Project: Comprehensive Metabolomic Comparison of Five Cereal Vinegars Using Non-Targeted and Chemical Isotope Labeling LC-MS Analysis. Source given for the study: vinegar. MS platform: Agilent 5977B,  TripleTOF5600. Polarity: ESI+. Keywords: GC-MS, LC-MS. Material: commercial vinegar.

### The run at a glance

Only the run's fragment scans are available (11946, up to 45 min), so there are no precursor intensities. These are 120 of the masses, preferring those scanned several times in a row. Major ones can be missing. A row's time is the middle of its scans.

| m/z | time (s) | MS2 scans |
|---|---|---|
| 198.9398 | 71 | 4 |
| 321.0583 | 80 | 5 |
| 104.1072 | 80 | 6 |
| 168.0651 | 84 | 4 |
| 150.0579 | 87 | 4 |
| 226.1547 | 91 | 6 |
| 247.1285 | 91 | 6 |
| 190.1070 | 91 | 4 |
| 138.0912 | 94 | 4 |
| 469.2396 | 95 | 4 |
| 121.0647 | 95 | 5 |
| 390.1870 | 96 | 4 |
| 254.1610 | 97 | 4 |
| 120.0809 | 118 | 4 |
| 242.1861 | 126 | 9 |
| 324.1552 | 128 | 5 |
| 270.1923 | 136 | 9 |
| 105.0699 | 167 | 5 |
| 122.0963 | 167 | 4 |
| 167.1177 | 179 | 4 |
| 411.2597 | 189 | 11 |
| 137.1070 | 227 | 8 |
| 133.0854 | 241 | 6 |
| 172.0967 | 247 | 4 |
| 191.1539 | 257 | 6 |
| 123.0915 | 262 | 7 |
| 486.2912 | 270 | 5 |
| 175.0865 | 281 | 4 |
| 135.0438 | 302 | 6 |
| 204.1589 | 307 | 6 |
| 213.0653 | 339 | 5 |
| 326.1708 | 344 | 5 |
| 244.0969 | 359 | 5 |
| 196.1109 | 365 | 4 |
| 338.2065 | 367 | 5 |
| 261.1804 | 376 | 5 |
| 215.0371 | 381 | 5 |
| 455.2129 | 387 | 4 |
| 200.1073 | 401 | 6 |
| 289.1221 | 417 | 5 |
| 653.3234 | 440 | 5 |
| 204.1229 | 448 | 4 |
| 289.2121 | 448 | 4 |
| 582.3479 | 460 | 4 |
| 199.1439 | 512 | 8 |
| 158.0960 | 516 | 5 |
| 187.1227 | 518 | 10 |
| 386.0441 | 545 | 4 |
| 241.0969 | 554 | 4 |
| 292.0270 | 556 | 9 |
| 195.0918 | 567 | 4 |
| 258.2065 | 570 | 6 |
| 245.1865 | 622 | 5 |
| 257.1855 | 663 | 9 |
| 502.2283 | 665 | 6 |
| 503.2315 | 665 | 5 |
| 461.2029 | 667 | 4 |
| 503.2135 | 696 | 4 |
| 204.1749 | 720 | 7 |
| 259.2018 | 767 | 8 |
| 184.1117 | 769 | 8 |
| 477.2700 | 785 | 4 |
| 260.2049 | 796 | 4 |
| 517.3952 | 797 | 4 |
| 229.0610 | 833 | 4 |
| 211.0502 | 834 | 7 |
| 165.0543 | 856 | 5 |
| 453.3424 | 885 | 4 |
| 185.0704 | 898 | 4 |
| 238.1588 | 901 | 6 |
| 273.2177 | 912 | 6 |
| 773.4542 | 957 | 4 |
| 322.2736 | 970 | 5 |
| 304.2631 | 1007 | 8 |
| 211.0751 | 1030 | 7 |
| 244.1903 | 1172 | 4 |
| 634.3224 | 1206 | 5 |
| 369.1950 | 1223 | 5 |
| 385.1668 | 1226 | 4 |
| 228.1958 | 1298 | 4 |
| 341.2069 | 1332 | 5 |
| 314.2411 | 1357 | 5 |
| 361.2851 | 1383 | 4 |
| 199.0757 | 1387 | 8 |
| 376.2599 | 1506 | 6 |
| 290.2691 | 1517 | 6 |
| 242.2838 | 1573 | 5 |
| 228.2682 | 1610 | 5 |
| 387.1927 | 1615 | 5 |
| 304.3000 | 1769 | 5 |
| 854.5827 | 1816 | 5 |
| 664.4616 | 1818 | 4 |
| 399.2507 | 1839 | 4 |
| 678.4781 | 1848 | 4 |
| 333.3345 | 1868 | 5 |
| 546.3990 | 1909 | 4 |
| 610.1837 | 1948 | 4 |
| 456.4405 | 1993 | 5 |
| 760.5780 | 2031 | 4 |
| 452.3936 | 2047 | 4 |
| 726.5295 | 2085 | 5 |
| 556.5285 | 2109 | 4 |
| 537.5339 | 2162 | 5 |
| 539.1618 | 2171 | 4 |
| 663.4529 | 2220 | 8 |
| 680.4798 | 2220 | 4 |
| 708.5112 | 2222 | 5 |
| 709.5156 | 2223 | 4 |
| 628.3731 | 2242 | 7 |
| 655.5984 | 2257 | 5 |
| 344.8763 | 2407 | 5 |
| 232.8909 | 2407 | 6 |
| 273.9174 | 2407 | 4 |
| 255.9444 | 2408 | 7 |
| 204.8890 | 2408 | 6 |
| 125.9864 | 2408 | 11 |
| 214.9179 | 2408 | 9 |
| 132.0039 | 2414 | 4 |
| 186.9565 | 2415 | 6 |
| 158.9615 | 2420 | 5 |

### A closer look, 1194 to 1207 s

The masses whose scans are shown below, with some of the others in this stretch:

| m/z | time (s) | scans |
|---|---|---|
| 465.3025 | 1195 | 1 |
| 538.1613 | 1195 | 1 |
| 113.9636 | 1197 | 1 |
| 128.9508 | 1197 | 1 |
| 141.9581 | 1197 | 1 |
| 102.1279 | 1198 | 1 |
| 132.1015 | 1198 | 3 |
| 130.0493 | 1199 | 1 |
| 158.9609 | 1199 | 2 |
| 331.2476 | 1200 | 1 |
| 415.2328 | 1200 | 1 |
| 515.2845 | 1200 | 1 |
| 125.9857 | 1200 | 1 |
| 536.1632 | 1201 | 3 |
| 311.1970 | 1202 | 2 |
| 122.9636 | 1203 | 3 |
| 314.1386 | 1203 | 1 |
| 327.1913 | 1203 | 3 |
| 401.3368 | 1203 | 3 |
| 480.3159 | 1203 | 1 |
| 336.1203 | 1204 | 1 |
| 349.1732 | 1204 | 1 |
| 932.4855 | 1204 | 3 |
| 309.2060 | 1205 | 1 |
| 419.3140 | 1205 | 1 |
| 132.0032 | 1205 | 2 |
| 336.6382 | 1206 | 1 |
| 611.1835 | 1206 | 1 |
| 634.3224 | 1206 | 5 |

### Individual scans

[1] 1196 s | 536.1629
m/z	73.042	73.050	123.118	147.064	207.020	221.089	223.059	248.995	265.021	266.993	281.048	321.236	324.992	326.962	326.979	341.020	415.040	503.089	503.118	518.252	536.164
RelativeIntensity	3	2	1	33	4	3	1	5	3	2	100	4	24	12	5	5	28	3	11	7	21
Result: Likely siloxane background ion. Confidence 0.95.

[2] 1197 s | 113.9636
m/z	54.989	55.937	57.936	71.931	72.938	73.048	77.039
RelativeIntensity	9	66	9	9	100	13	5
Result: Likely inorganic or metal-containing ion. Confidence 0.80.

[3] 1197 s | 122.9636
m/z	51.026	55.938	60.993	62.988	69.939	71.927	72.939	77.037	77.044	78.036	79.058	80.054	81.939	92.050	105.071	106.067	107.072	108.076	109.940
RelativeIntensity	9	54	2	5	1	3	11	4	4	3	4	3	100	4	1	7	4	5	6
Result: Likely inorganic or metal-containing ion. Confidence 0.80.

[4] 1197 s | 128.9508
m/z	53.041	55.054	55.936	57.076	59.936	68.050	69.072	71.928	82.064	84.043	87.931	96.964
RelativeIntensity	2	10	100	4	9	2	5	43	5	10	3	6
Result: Likely inorganic or metal-containing ion. Confidence 0.80.

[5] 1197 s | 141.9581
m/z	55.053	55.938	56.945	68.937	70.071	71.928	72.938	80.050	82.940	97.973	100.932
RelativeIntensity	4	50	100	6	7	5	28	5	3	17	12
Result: Likely inorganic or metal-containing ion. Confidence 0.80.

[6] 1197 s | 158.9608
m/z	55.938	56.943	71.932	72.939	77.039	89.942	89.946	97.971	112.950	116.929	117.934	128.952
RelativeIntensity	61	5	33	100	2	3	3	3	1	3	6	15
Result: Likely inorganic or metal-containing ion. Confidence 0.80.

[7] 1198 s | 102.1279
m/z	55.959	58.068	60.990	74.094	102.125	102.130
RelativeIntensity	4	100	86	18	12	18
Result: Ion formula probably C6H16N+. Much of the strong signal is not assigned to this ion.

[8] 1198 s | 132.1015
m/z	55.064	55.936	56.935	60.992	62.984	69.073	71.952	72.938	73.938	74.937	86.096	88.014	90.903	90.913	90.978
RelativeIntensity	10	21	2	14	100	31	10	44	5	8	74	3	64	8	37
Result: Composition C6H14NO2+; not identified further. Much of the strong signal is not assigned to this ion.

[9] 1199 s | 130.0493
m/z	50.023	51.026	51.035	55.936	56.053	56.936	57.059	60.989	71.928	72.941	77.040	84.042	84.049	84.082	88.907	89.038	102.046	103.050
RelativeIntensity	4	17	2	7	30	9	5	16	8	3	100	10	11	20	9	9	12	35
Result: Composition C5H8NO3+; not identified further. Much of the strong signal is not assigned to this ion.

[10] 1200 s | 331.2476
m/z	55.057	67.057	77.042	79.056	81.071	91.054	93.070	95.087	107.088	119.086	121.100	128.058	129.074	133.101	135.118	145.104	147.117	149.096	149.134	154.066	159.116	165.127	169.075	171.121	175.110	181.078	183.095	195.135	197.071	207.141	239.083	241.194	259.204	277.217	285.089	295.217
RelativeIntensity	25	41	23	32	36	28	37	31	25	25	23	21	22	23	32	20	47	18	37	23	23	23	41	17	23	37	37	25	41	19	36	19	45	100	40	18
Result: Composition C18H35O5+; not identified further. Much of the strong signal is not assigned to this ion.

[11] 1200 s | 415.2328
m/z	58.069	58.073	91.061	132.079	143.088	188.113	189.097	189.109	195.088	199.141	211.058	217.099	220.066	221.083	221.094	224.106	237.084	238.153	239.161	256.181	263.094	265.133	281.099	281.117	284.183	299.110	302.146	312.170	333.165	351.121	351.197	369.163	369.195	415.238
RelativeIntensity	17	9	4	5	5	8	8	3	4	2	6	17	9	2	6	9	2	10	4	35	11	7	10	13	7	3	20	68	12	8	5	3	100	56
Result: Tentatively Tentoxin, CC(C)CC1NC(=O)C(C)N(C)C(=O)CNC(=O)C(=Cc2ccccc2)N(C)C1=O or a related isomer (C22H30N4O4, [M+H]+). Confidence 0.62. Likely class: Carboxylic acids and derivatives.
Assigned peaks:
195.088 C8H11N4O2+
217.099 C12H13N2O2+
221.094 C11H13N2O3+
256.181 C16H22N3+
265.133 C17H17N2O+
281.117 C18H17O3+
312.170 C18H22N3O2+
369.195 C20H25N4O3+ (C2H6O lost)
415.238 precursor

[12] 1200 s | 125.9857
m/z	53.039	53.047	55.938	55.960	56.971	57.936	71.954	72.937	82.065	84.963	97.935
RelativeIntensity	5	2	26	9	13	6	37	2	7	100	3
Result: Likely inorganic or metal-containing ion. Confidence 0.80.

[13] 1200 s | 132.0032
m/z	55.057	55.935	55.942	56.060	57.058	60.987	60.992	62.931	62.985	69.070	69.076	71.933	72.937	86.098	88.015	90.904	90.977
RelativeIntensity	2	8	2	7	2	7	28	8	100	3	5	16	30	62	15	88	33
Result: Likely inorganic or metal-containing ion. Confidence 0.80.

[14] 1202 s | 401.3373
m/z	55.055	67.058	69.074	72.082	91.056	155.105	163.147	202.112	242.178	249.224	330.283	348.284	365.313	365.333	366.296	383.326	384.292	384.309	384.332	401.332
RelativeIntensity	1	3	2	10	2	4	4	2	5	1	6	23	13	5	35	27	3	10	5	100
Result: Neutral losses: H2O to 383.326. By mass alone: 72.082 C4H10N+.

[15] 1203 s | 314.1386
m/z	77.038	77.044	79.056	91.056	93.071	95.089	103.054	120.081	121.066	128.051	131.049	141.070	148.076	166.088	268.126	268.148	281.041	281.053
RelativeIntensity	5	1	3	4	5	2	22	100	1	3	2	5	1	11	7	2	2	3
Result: C18H20NO4+; most likely C18H19NO4 as [M+H]+. No structure assigned. Confidence 0.93. Likely class: Carboxylic acids and derivatives.
Assigned peaks:
77.038 C6H5+
93.071 C7H9+
103.054 C8H7+
120.081 C8H10N+
141.070 C11H9+
Possible structures for C18H19NO4 [M+H]+ (probability):
O=C(NC(Cc1ccccc1)C(=O)O)C(O)Cc1ccccc1 (in silico) (0.13)
O=C(CCc1ccc(O)cc1)NC(Cc1ccccc1)C(=O)O (0.06)
2-[[2-(4-methoxyphenyl)acetyl]amino]-3-phenylpropanoic acid, COc1ccc(CC(=O)NC(Cc2ccccc2)C(=O)O)cc1 (0.04)
something else (0.77)

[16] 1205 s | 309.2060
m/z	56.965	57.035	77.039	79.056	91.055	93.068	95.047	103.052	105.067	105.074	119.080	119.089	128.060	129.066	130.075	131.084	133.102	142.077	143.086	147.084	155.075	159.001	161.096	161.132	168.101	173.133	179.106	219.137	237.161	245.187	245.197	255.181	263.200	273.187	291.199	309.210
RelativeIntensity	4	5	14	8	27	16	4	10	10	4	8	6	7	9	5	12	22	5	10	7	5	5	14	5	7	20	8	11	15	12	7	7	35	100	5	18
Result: Composition C18H29O4+; not identified further. Confidence 0.98.
Assigned peaks:
77.039 C6H5+
91.055 C7H7+
133.102 C10H13+
143.086 C11H11+
161.096 C11H13O+
173.133 C13H17+
179.106 C11H15O2+
219.137 C14H19O2+ (C4H10O2 lost)
263.200 C17H27O2+ (CH2O2 lost)
273.187 C18H25O2+ (2 H2O lost)
309.210 precursor
Possible structures (probability):
CCC(O)C=CC1C=CC(=O)C1CCCCCCCC(=O)O as [M+H]+ (0.13)
CC12COC3C(CCC4CC(O)CCC43C)C1CC(O)C2=O as [M+H]+ (0.08)
2,3-dinor-15-F2t-IsoP, CCCCCC(O)C=CC1C(O)CC(O)C1CC=CCC(=O)O as [M+H-H2O]+ (0.03)
something else (0.76)

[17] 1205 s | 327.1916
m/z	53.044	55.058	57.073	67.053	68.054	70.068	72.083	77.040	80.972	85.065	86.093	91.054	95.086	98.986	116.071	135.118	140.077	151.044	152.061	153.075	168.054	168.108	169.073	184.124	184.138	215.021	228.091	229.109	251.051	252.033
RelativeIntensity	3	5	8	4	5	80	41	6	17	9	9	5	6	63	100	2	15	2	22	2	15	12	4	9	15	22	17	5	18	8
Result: By mass alone: 116.071 C5H10NO2+, 95.086 C7H11+, 77.040 C6H5+.

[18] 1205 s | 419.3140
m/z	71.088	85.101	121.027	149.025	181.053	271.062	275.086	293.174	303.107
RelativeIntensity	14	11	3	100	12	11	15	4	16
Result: Ion formula probably C26H43O4+. The call may need more than this one scan. Much of the strong signal is not assigned to this ion.

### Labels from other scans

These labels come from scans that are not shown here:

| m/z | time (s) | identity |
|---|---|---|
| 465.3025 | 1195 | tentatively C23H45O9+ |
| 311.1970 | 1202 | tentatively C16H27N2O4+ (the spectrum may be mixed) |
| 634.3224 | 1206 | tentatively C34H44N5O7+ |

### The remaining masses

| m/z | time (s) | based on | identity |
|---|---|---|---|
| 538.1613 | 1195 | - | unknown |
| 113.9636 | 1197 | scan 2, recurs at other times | probably an inorganic or metal-containing ion (perhaps background, or a peak's tail) |
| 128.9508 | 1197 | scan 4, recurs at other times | probably an inorganic or metal-containing ion (perhaps background, or a peak's tail) |
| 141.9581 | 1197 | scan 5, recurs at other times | probably an inorganic or metal-containing ion (perhaps background, or a peak's tail) |
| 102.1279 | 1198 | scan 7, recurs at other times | tentatively C6H16N+ (the spectrum may be mixed) (perhaps background, or a peak's tail) |
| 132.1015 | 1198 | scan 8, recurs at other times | probably C6H14NO2+ (the spectrum may be mixed) (perhaps background, or a peak's tail) |
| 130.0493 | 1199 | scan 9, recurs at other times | probably C5H8NO3+ (the spectrum may be mixed) (perhaps background, or a peak's tail) |
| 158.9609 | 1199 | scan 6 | probably an inorganic or metal-containing ion |
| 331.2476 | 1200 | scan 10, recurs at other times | probably C18H35O5+ (the spectrum may be mixed) (perhaps background, or a peak's tail) |
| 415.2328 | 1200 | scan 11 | tentatively Tentoxin or an isomer, C22H30N4O4 [M+H]+ |
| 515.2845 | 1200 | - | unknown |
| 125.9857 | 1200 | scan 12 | probably an inorganic or metal-containing ion |
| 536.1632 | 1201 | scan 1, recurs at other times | probably a siloxane background ion (perhaps background, or a peak's tail) |
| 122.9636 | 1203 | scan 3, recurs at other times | probably an inorganic or metal-containing ion (perhaps background, or a peak's tail) |
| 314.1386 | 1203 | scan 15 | probably C18H19NO4 [M+H]+ |
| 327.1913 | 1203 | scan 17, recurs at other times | unknown (perhaps background, or a peak's tail) |
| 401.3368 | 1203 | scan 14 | unknown |
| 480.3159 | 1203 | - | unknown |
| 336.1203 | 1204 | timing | probably [M+Na]+ of the molecule that gives 314.1386 (C18H19NO4) |
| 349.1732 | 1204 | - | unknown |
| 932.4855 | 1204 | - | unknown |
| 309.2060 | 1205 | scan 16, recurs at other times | C18H29O4+ (perhaps background, or a peak's tail) |
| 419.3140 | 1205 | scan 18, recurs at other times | tentatively C26H43O4+ (the spectrum may be mixed) (perhaps background, or a peak's tail) |
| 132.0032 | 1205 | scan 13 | probably an inorganic or metal-containing ion |
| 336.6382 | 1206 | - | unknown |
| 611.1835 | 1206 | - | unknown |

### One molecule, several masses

- At 1203 s, 2 masses probably come from one molecule, C18H19NO4: 314.1386 [M+H]+ and 336.1203 [M+Na]+.